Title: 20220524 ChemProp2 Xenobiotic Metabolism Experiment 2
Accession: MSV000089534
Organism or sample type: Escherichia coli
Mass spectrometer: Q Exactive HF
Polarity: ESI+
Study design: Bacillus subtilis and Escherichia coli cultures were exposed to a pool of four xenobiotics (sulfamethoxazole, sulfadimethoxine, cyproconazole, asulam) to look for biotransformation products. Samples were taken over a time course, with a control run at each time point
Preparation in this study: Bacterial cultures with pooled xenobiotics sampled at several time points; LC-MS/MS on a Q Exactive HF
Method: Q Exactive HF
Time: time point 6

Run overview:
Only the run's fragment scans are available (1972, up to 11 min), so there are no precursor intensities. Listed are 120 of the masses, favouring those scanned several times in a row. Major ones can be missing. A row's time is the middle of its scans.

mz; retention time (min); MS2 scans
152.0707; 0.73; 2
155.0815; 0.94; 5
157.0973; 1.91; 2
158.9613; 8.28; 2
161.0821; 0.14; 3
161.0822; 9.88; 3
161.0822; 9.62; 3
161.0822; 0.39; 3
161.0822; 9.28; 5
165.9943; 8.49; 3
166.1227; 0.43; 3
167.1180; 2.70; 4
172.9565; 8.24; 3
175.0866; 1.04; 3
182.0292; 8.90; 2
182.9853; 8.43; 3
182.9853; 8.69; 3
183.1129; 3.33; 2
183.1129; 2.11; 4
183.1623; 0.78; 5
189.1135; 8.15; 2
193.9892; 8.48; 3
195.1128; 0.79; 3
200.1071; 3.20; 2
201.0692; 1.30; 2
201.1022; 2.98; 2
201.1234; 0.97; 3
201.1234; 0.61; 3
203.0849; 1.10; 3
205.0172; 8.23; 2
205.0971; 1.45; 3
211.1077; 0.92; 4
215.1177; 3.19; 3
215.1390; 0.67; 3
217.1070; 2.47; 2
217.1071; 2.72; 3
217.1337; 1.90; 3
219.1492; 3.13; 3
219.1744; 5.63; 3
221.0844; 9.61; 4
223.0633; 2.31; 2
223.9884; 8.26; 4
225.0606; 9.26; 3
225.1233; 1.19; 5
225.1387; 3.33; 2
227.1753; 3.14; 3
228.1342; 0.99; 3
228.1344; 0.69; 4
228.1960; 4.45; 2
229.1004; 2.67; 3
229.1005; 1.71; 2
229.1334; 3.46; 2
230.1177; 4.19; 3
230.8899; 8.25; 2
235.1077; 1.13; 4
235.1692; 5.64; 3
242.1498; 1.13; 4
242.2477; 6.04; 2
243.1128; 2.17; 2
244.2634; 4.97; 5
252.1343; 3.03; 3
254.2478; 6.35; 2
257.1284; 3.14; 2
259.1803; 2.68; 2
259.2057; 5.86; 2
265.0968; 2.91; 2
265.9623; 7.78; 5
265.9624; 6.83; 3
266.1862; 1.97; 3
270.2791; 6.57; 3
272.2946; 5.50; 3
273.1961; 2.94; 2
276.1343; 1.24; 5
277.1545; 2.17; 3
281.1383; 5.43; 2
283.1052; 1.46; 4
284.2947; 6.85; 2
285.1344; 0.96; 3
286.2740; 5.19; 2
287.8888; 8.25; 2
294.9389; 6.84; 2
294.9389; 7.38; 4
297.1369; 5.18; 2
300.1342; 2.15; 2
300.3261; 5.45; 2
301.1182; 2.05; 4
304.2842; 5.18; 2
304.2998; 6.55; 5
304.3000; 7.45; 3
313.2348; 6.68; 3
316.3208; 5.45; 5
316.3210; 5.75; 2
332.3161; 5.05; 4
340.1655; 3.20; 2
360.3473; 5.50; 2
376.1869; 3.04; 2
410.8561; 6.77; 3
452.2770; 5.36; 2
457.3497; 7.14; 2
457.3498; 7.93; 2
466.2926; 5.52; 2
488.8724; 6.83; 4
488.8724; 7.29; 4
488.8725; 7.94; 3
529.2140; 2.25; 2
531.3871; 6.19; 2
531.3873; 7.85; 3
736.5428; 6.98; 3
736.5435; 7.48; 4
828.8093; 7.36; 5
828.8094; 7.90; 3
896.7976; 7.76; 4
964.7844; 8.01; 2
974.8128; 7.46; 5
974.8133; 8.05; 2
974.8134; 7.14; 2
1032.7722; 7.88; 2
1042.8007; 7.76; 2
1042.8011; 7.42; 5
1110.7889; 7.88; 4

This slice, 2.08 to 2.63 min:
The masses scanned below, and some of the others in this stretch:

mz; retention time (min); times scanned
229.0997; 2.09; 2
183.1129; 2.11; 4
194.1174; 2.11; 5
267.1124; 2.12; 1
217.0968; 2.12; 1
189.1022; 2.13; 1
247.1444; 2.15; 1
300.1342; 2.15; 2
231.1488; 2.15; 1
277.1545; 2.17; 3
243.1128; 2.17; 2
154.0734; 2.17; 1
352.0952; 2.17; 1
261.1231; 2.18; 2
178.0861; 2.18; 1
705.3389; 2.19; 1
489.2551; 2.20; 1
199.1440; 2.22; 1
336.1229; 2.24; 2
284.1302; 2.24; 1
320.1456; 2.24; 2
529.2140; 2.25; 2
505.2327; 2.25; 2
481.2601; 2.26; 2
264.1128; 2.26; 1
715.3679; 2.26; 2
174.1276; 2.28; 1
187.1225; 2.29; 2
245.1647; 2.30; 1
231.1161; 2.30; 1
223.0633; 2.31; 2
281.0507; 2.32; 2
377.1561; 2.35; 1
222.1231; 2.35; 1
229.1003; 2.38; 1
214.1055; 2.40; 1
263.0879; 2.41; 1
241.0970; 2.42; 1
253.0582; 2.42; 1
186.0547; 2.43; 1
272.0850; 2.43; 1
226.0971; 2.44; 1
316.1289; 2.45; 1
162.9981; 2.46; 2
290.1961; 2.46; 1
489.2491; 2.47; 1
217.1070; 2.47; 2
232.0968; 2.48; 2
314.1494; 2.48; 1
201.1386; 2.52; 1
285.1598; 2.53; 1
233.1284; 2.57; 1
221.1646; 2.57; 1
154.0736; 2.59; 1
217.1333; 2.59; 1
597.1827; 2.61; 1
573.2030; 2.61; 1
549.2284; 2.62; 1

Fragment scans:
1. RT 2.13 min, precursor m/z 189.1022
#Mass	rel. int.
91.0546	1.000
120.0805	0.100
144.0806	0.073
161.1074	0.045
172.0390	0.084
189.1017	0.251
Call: Composition C11H13N2O+; not identified further. Possibly formed in the source. (p = 0.98).
Annotated peaks:
  91.0546: C7H7+ (loss of C4H6N2O)
  120.0805: C8H10N+ (loss of C3H3NO)
  144.0806: C10H10N+ (loss of CH3NO)
  161.1074: C10H13N2+ (loss of CO)
  189.1017: precursor

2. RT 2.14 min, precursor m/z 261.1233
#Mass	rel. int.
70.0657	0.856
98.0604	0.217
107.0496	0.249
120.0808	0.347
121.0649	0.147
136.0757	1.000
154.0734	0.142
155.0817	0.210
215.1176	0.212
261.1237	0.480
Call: C14H16N2O3, [M+H]+: cyclo(tyrosyl-prolyl) or an isomer (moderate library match). O=C1C(Cc2ccc(O)cc2)N=C(O)C2CCCN12.
Annotated peaks:
  70.0657: C4H8N+ (loss of C10H9NO3)
  98.0604: C5H8NO+ (loss of C9H9NO2)
  107.0496: C7H7O+ (loss of C7H10N2O2)
  136.0757: C8H10NO+ (loss of C6H7NO2)
  154.0734: C7H10N2O2+•
  155.0817: C7H11N2O2+ (loss of C7H6O)
  261.1237: precursor

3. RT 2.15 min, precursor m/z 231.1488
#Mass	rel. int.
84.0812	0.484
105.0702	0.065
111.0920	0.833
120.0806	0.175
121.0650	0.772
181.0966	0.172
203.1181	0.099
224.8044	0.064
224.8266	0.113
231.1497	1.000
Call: Composition C14H19N2O+; not identified further. (p = 0.99).
Annotated peaks:
  84.0812: C5H10N+ (loss of C9H9NO)
  105.0702: C8H9+ (loss of C6H10N2O)
  111.0920: C6H11N2+ (loss of C8H8O)
  120.0806: C8H10N+ (loss of C6H9NO)
  121.0650: C8H9O+ (loss of C6H10N2)
  203.1181: C12H15N2O+ (loss of C2H4)
  231.1497: precursor
Possible structures for C14H20N2O2 [M+H-H2O]+ (probability):
  N-[2-(4-hydroxyphenyl)ethyl]piperidine-2-carboxamide, O=C(NCCc1ccc(O)cc1)C1CCCCN1: 24%
  O=C(NC1CCCc2occc21)C1CCCCN1: 7%
  other: 69%

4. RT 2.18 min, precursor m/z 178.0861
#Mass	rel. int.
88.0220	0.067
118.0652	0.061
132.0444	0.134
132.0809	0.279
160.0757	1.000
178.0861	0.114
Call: C10H12NO2+; most likely C10H11NO2 as [M+H]+. No structure assigned. (p = 0.89).
Annotated peaks:
  118.0652: C8H8N+ (loss of C2H4O2)
  132.0444: C8H6NO+ (loss of C2H6O)
  132.0809: C9H10N+ (loss of CH2O2)
  160.0757: C10H10NO+ (loss of H2O)
  178.0861: precursor
Possible structures for C10H11NO2 [M+H]+ (probability):
  3-(2-hydroxyethyl)-1,3-dihydroindol-2-one, O=C1Nc2ccccc2C1CCO: 9%
  3-hydroxy-1,3,4,5-tetrahydro-1-benzazepin-2-one, O=C1Nc2ccccc2CCC1O: 8%
  3a-Hydroxyfuroindoline, OC12CCOC1Nc1ccccc12: 4%
  CC1c2ccccc2NC(=O)C1O (in silico): 3%
  other: 76%

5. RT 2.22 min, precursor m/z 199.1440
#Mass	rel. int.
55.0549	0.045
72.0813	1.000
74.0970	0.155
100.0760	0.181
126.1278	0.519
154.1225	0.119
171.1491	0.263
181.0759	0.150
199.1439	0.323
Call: Composition C10H19N2O2+; not identified further. (p = 1.00). Likely class: Carboxylic acids and derivatives.
Annotated peaks:
  55.0549: C4H7+ (loss of C6H12N2O2)
  72.0813: C4H10N+ (loss of C6H9NO2)
  74.0970: C4H12N+ (loss of C6H7NO2)
  100.0760: C5H10NO+ (loss of C5H9NO)
  126.1278: C8H16N+ (loss of C2H3NO2)
  154.1225: C9H16NO+ (loss of CH3NO)
  171.1491: C9H19N2O+ (loss of CO)
  199.1439: precursor

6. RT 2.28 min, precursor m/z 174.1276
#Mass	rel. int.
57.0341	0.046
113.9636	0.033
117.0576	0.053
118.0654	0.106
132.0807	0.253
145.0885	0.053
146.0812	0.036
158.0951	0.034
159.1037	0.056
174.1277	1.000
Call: [M+H]+ of C12H15N, probably 2,2,4-Trimethyl-1,2-dihydroquinoline, CC1=CC(C)(C)Nc2ccccc21. (p = 0.75).
Annotated peaks:
  117.0576: C8H7N+•
  118.0654: C8H8N+ (loss of C4H8)
  132.0807: C9H10N+ (loss of C3H6)
  145.0885: C10H11N+•
  159.1037: C11H13N+•
  174.1277: precursor
Possible structures for C12H15N [M+H]+ (probability):
  2,2,4-Trimethyl-1,2-dihydroquinoline, CC1=CC(C)(C)Nc2ccccc21: 75%
  other: 25%

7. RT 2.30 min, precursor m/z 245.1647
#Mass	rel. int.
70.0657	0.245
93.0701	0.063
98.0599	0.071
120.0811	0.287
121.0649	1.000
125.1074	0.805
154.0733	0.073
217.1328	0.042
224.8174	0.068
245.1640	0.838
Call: Precursor ion composition C15H21N2O+; no structure assigned.
Annotated peaks:
  70.0657: C4H8N+ (loss of C11H13NO)
  93.0701: C7H9+ (loss of C8H12N2O)
  98.0599: C5H8NO+ (loss of C10H13N)
  120.0811: C8H10N+ (loss of C7H11NO)
  121.0649: C8H9O+ (loss of C7H12N2)
  125.1074: C7H13N2+ (loss of C8H8O)
  245.1640: precursor

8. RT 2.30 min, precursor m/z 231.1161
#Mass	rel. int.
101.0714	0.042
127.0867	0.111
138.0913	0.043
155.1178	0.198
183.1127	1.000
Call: Composition C10H19N2O2S+; not identified further. (p = 1.00). Likely class: Carboximidic acids and derivatives.
Annotated peaks:
  101.0714: C4H9N2O+ (loss of C6H10OS)
  127.0867: C6H11N2O+ (loss of C4H8OS)
  138.0913: C8H12NO+ (loss of C2H7NOS)
  155.1178: C8H15N2O+ (loss of C2H4OS)
  183.1127: C9H15N2O2+ (loss of CH4S)

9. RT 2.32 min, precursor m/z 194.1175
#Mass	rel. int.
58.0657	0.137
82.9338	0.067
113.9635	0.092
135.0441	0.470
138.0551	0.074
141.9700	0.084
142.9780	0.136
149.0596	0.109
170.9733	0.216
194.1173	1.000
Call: C11H16NO2+; most likely C11H15NO2 as [M+H]+. No structure assigned. A better scan would help confirm this. (p = 0.80).
Annotated peaks:
  58.0657: C3H8N+ (loss of C8H8O2)
  135.0441: C8H7O2+ (loss of C3H9N)
  138.0551: C7H8NO2+ (loss of C4H8)
  149.0596: C9H9O2+ (loss of C2H7N)
  194.1173: precursor

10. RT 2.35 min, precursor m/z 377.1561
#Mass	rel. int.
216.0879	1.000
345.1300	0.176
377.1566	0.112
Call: [M+H]+ of C16H20N6O5, probably COC(=O)NC(CCc1c(C)nc2n(C)c3nc[nH]c3c(=O)n12)C(=O)OC. (p = 0.74).
Annotated peaks:
  345.1300: C15H17N6O4+ (loss of CH4O)
  377.1566: precursor
Possible structures for C16H20N6O5 [M+H]+ (probability):
  COC(=O)NC(CCc1c(C)nc2n(C)c3nc[nH]c3c(=O)n12)C(=O)OC: 74%
  other: 26%

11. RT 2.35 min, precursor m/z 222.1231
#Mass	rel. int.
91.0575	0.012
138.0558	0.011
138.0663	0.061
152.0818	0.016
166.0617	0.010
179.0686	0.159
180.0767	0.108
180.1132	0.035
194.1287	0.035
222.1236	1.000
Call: Neutral losses: CO to 194.1287, C2H2O to 180.1132, C3H6 to 180.0767. Small ions: 152.0818 C7H10N3O+, 138.0663 C6H8N3O+. Candidate ion formulas, none certain: C11H16N3O2+, score 0.40. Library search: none.

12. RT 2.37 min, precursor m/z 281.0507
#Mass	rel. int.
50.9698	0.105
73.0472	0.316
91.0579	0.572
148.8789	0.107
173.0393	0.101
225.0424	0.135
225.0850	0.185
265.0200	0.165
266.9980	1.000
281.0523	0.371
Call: Likely siloxane background ion. (p = 0.95)

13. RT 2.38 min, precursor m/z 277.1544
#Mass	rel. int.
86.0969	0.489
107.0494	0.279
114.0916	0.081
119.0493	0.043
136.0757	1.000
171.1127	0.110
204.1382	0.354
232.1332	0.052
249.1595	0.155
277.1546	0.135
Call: [M+H]+ of Cyclo(Tyr-Leu) (C15H20N2O3); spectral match. CC(C)CC1NC(=O)C(Cc2ccc(O)cc2)NC1=O Regioisomers cannot be ruled out by MS2.
Annotated peaks:
  86.0969: C5H12N+ (loss of C10H9NO3)
  107.0494: C7H7O+ (loss of C8H14N2O2)
  114.0916: C6H12NO+ (loss of C9H9NO2)
  119.0493: C8H7O+ (loss of C7H14N2O2)
  136.0757: C8H10NO+ (loss of C7H11NO2)
  171.1127: C8H15N2O2+ (loss of C7H6O)
  204.1382: C13H18NO+ (loss of C2H3NO2)
  232.1332: C14H18NO2+ (loss of CH3NO)
  249.1595: C14H21N2O2+ (loss of CO)
  277.1546: precursor

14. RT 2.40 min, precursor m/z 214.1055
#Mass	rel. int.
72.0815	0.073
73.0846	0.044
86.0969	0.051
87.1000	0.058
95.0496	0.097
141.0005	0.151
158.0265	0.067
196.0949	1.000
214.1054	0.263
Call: Neutral losses: H2O to 196.0949. Small ions: 86.0969 C5H12N+. No confident formula. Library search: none.

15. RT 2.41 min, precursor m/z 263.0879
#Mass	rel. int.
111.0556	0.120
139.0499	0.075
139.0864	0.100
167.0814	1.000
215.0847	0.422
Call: [M+H]+ of C10H18N2O2S2; a weak lead is 3,6-bis(2-methylsulfanylethyl)piperazine-2,5-dione, CSCCC1NC(=O)C(CCSC)NC1=O or something close to it. (p = 0.68).
Annotated peaks:
  111.0556: C5H7N2O+ (loss of C5H12OS2)
  139.0499: C6H7N2O2+
  139.0864: C7H11N2O+ (loss of C3H8OS2)
  167.0814: C8H11N2O2+
  215.0847: C9H15N2O2S+ (loss of CH4S)

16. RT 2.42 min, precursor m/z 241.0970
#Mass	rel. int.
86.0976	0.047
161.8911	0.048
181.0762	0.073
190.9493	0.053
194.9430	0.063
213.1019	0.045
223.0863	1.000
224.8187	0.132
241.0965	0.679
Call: C14H13N2O2+; most likely C14H12N2O2 as [M+H]+. No structure assigned. (p = 0.80).
Annotated peaks:
  181.0762: C12H9N2+ (loss of C2H4O2)
  213.1019: C13H13N2O+ (loss of CO)
  223.0863: C14H11N2O+ (loss of H2O)
  241.0965: precursor
Possible structures for C14H12N2O2 [M+H]+ (probability):
  O=C(O)CCc1nccc2c1[nH]c1ccccc12: 14%
  other: 86%

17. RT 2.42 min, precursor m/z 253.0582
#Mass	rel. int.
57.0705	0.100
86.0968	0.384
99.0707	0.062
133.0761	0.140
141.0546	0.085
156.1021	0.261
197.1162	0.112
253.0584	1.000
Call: Composition C12H10N2NaO3+; not identified further. Another ion of the same compound would help confirm this.

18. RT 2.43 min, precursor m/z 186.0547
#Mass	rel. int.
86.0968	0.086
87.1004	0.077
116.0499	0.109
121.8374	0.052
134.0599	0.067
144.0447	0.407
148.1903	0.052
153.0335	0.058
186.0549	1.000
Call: Composition C11H8NO2+; not identified further. (p = 0.98).
Annotated peaks:
  116.0499: C8H6N+ (loss of C3H2O2)
  144.0447: C9H6NO+ (loss of C2H2O)
  186.0549: precursor

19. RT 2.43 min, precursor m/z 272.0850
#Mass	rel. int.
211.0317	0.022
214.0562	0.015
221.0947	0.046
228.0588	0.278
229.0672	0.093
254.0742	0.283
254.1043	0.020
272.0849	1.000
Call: C14H14N3OS+; most likely C14H13N3OS as [M+H]+. No structure assigned. (p = 0.81).
Annotated peaks:
  221.0947: C14H11N3+•
  228.0588: C12H10N3S+ (loss of C2H4O)
  229.0672: C12H11N3S+•
  254.0742: C14H12N3S+ (loss of H2O)
  272.0849: precursor

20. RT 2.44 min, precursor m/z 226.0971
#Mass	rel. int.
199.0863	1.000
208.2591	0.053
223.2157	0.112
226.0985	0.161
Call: C13H12N3O+; most likely C13H11N3O as [M+H]+. No structure assigned. A better scan would help confirm this. (p = 0.90).
Annotated peaks:
  199.0863: C12H11N2O+ (loss of HCN)
  226.0985: precursor
Possible structures for C13H11N3O [M+H]+ (probability):
  1-methyl-9H-pyrido[3,4-b]indole-3-carboxamide, Cc1nc(C(N)=O)cc2c1[nH]c1ccccc12: 37%
  other: 63%

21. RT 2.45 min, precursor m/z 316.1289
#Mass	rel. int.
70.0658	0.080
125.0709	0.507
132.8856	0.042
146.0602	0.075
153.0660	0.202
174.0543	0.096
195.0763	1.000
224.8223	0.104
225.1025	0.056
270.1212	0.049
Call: C16H18N3O4+; most likely C16H17N3O4 as [M+H]+. No structure assigned. (p = 0.98).
Annotated peaks:
  70.0658: C4H8N+
  125.0709: C6H9N2O+ (loss of C10H9NO3)
  146.0602: C9H8NO+ (loss of C7H10N2O3)
  153.0660: C7H9N2O2+ (loss of C9H9NO2)
  174.0543: C10H8NO2+ (loss of C6H10N2O2)
  195.0763: C9H11N2O3+ (loss of C7H7NO)
  225.1025: C14H13N2O+ (loss of C2H5NO3)
Possible structures for C16H17N3O4 [M+H]+ (probability):
  Asperochramide D, O=C1NC(CC2(O)C(=O)Nc3ccccc32)C(=O)N2CCCC12: 8%
  O=CNc1ccccc1C(=O)CC1NC(=O)C2CCCN2C1=O (in silico): 4%
  other: 88%

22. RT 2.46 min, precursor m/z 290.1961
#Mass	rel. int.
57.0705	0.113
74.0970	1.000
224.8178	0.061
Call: Composition C14H28NO5+; not identified further. A better scan would help confirm this. (p = 0.94).
Annotated peaks:
  57.0705: C4H9+
  74.0970: C4H12N+

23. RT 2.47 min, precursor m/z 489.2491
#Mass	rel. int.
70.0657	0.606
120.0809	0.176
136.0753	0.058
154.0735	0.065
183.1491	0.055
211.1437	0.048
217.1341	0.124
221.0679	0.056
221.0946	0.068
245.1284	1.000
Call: Composition C28H33N4O4+; not identified further. (p = 1.00).
Annotated peaks:
  70.0657: C4H8N+
  120.0809: C8H10N+
  136.0753: C8H10NO+
  183.1491: C10H19N2O+
  211.1437: C11H19N2O2+
  217.1341: C13H17N2O+
  221.0679: C9H9N4O3+
  245.1284: C14H17N2O2+

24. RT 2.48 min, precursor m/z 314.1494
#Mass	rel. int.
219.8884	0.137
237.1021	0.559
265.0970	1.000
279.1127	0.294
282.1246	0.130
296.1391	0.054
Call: Tentative composition C17H20N3O3+. (p = 0.73).
Annotated peaks:
  237.1021: C15H13N2O+ (loss of C2H7NO2)
  265.0970: C16H13N2O2+
  279.1127: C17H15N2O2+ (loss of H2O + NH3)
  282.1246: C16H16N3O2+ (loss of CH4O)
  296.1391: C17H18N3O2+ (loss of H2O)

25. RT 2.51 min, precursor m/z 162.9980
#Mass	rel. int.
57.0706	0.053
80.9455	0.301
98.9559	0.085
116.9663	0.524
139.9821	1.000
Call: Likely inorganic or metal-containing ion. (p = 0.80)

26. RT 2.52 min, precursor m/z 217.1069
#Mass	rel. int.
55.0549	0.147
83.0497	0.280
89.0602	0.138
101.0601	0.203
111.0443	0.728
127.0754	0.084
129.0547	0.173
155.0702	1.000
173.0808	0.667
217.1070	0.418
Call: Composition C10H17O5+; not identified further. (p = 0.99).
Annotated peaks:
  55.0549: C4H7+ (loss of C6H10O5)
  83.0497: C5H7O+ (loss of C5H10O4)
  89.0602: C4H9O2+ (loss of C6H8O3)
  101.0601: C5H9O2+ (loss of C5H8O3)
  111.0443: C6H7O2+ (loss of C4H10O3)
  127.0754: C7H11O2+ (loss of C3H6O3)
  129.0547: C6H9O3+ (loss of C4H8O2)
  155.0702: C8H11O3+ (loss of C2H6O2)
  173.0808: C8H13O4+ (loss of C2H4O)
  217.1070: precursor

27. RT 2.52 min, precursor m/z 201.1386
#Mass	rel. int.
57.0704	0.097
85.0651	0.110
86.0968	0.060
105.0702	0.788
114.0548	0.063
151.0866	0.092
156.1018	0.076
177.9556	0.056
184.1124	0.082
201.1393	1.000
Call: Composition C13H17N2+; not identified further. (p = 0.98).
Annotated peaks:
  57.0704: C4H9+ (loss of C9H8N2)
  86.0968: C5H12N+ (loss of C8H5N)
  105.0702: C8H9+ (loss of C5H8N2)
  184.1124: C13H14N+ (loss of NH3)
  201.1393: precursor

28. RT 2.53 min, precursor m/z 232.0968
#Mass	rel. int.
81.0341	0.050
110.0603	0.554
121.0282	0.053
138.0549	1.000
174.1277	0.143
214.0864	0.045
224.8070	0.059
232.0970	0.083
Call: C13H14NO3+; most likely C13H13NO3 as [M+H]+. No structure assigned. (p = 0.76).
Annotated peaks:
  81.0341: C5H5O+ (loss of C8H9NO2)
  110.0603: C6H8NO+ (loss of C7H6O2)
  121.0282: C7H5O2+ (loss of C6H9NO)
  138.0549: C7H8NO2+ (loss of C6H6O)
  214.0864: C13H12NO2+ (loss of H2O)
  232.0970: precursor
Possible structures for C13H13NO3 [M+H]+ (probability):
  C#CCCC(=O)NCC(=O)Oc1ccccc1 (in silico): 13%
  O=C1NCCC=C1CC(=O)c1ccc(O)cc1: 12%
  other: 75%

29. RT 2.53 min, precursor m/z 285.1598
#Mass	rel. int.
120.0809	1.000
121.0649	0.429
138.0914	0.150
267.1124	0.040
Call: [M+H]+ of C17H20N2O2; best candidate, uncertain: 2-amino-N-[2-(4-hydroxyphenyl)ethyl]-3-phenylpropanamide, NC(Cc1ccccc1)C(=O)NCCc1ccc(O)cc1. (p = 0.63). Likely class: Carboxylic acids and derivatives.
Annotated peaks:
  120.0809: C8H10N+ (loss of C9H11NO2)
  121.0649: C8H9O+ (loss of C9H12N2O)
  138.0914: C8H12NO+ (loss of C9H9NO)
Possible structures for C17H20N2O2 [M+H]+ (probability):
  2-amino-N-[2-(4-hydroxyphenyl)ethyl]-3-phenylpropanamide, NC(Cc1ccccc1)C(=O)NCCc1ccc(O)cc1: 63%
  other: 37%

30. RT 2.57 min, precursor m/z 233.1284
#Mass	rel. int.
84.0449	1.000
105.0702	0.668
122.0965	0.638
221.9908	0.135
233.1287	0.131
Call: [M+H]+ of C13H16N2O2, probably 5-oxo-N-(2-phenylethyl)pyrrolidine-2-carboxamide, O=C1CCC(C(=O)NCCc2ccccc2)N1. (p = 0.75).
Annotated peaks:
  84.0449: C4H6NO+ (loss of C9H11NO)
  105.0702: C8H9+ (loss of C5H8N2O2)
  122.0965: C8H12N+ (loss of C5H5NO2)
  233.1287: precursor
Possible structures for C13H16N2O2 [M+H]+ (probability):
  5-oxo-N-(2-phenylethyl)pyrrolidine-2-carboxamide, O=C1CCC(C(=O)NCCc2ccccc2)N1: 75%
  other: 25%

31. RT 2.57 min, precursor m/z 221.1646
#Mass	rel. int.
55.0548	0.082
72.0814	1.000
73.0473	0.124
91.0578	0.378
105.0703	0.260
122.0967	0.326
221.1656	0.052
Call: [M+H]+ of C13H20N2O, probably 2-amino-3-methyl-N-(2-phenylethyl)butanamide, CC(C)C(N)C(=O)NCCc1ccccc1. (p = 0.72).
Annotated peaks:
  55.0548: C4H7+ (loss of C9H14N2O)
  72.0814: C4H10N+ valine immonium
  105.0703: C8H9+ (loss of C5H12N2O)
  122.0967: C8H12N+ (loss of C5H9NO)
  221.1656: precursor
Possible structures for C13H20N2O [M+H]+ (probability):
  2-amino-3-methyl-N-(2-phenylethyl)butanamide, CC(C)C(N)C(=O)NCCc1ccccc1: 72%
  other: 28%

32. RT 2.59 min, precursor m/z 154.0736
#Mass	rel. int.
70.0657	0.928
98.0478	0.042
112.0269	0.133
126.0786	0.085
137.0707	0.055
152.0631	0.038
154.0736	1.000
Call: Neutral losses: C3H6 to 112.0269. Small ions: 137.0707 C7H9N2O+. No confident formula. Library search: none.

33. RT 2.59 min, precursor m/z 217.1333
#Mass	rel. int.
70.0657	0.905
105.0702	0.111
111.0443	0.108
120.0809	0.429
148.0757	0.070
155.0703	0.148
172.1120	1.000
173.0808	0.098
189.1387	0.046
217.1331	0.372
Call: C13H17N2O+; most likely C13H16N2O as [M+H]+. No structure assigned. (p = 0.76).
Annotated peaks:
  70.0657: C4H8N+ (loss of C9H9NO)
  105.0702: C8H9+ (loss of C5H8N2O)
  120.0809: C8H10N+ (loss of C5H7NO)
  148.0757: C9H10NO+ (loss of C4H7N)
  172.1120: C12H14N+ (loss of CH3NO)
  189.1387: C12H17N2+ (loss of CO)
  217.1331: precursor

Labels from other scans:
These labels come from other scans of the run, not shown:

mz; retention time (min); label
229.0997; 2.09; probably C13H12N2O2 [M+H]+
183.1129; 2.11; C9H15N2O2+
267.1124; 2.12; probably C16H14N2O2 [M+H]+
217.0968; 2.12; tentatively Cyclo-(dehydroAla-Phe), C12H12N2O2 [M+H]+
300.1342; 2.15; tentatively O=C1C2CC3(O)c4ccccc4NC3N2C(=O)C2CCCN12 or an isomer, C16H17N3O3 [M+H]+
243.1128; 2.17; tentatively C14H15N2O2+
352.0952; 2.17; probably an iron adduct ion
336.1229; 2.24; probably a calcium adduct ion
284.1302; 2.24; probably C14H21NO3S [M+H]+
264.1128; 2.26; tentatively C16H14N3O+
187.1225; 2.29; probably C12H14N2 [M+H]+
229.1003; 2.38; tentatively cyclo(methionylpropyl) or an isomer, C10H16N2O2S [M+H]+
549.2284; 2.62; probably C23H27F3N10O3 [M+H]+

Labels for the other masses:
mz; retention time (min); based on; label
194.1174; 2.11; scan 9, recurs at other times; probably C11H15NO2 [M+H]+ (perhaps background, or a peak's tail)
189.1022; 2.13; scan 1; C11H13N2O+
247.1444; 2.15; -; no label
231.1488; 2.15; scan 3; C14H19N2O+
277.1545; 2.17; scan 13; putatively Cyclo(Tyr-Leu) or an isomer, C15H20N2O3 [M+H]+
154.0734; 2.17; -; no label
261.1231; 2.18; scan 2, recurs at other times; tentatively cyclo(tyrosyl-prolyl) or an isomer, C14H16N2O3 [M+H]+ (perhaps background, or a peak's tail)
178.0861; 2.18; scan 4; probably C10H11NO2 [M+H]+
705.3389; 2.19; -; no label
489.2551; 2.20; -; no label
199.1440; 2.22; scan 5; C10H19N2O2+
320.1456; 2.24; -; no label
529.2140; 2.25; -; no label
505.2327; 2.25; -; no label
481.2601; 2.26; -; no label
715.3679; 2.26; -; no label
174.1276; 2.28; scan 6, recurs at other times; likely 2,2,4-Trimethyl-1,2-dihydroquinoline, C12H15N [M+H]+, usually a lab contaminant (perhaps background, or a peak's tail)
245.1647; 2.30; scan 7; C15H21N2O+
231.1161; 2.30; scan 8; C10H19N2O2S+
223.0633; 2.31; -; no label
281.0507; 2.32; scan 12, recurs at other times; probably a siloxane background ion (perhaps background, or a peak's tail)
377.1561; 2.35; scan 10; likely COC(=O)NC(CCc1c(C)nc2n(C)c3nc[nH]c3c(=O)n12)C(=O)OC, C16H20N6O5 [M+H]+
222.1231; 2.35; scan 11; no label
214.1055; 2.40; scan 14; no label
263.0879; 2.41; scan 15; tentatively 3,6-bis(2-methylsulfanylethyl)piperazine-2,5-dione or an isomer, C10H18N2O2S2 [M+H]+
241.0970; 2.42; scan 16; probably C14H12N2O2 [M+H]+
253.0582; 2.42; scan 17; probably C12H10N2NaO3+
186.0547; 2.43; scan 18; C11H8NO2+
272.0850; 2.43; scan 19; probably C14H13N3OS [M+H]+
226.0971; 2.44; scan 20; probably C13H11N3O [M+H]+
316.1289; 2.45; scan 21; probably C16H17N3O4 [M+H]+
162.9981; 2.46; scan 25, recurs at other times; probably an inorganic or metal-containing ion (perhaps background, or a peak's tail)
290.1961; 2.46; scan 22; probably C14H28NO5+
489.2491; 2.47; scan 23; C28H33N4O4+
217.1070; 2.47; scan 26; C10H17O5+
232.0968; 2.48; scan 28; probably C13H13NO3 [M+H]+
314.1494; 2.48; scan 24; tentatively C17H20N3O3+
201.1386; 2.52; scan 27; C13H17N2+
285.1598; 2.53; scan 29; tentatively 2-amino-N-[2-(4-hydroxyphenyl)ethyl]-3-phenylpropanamide, C17H20N2O2 [M+H]+
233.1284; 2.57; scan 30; likely 5-oxo-N-(2-phenylethyl)pyrrolidine-2-carboxamide, C13H16N2O2 [M+H]+
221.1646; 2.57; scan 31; likely 2-amino-3-methyl-N-(2-phenylethyl)butanamide, C13H20N2O [M+H]+
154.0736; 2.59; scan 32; no label
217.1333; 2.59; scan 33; probably C13H16N2O [M+H]+
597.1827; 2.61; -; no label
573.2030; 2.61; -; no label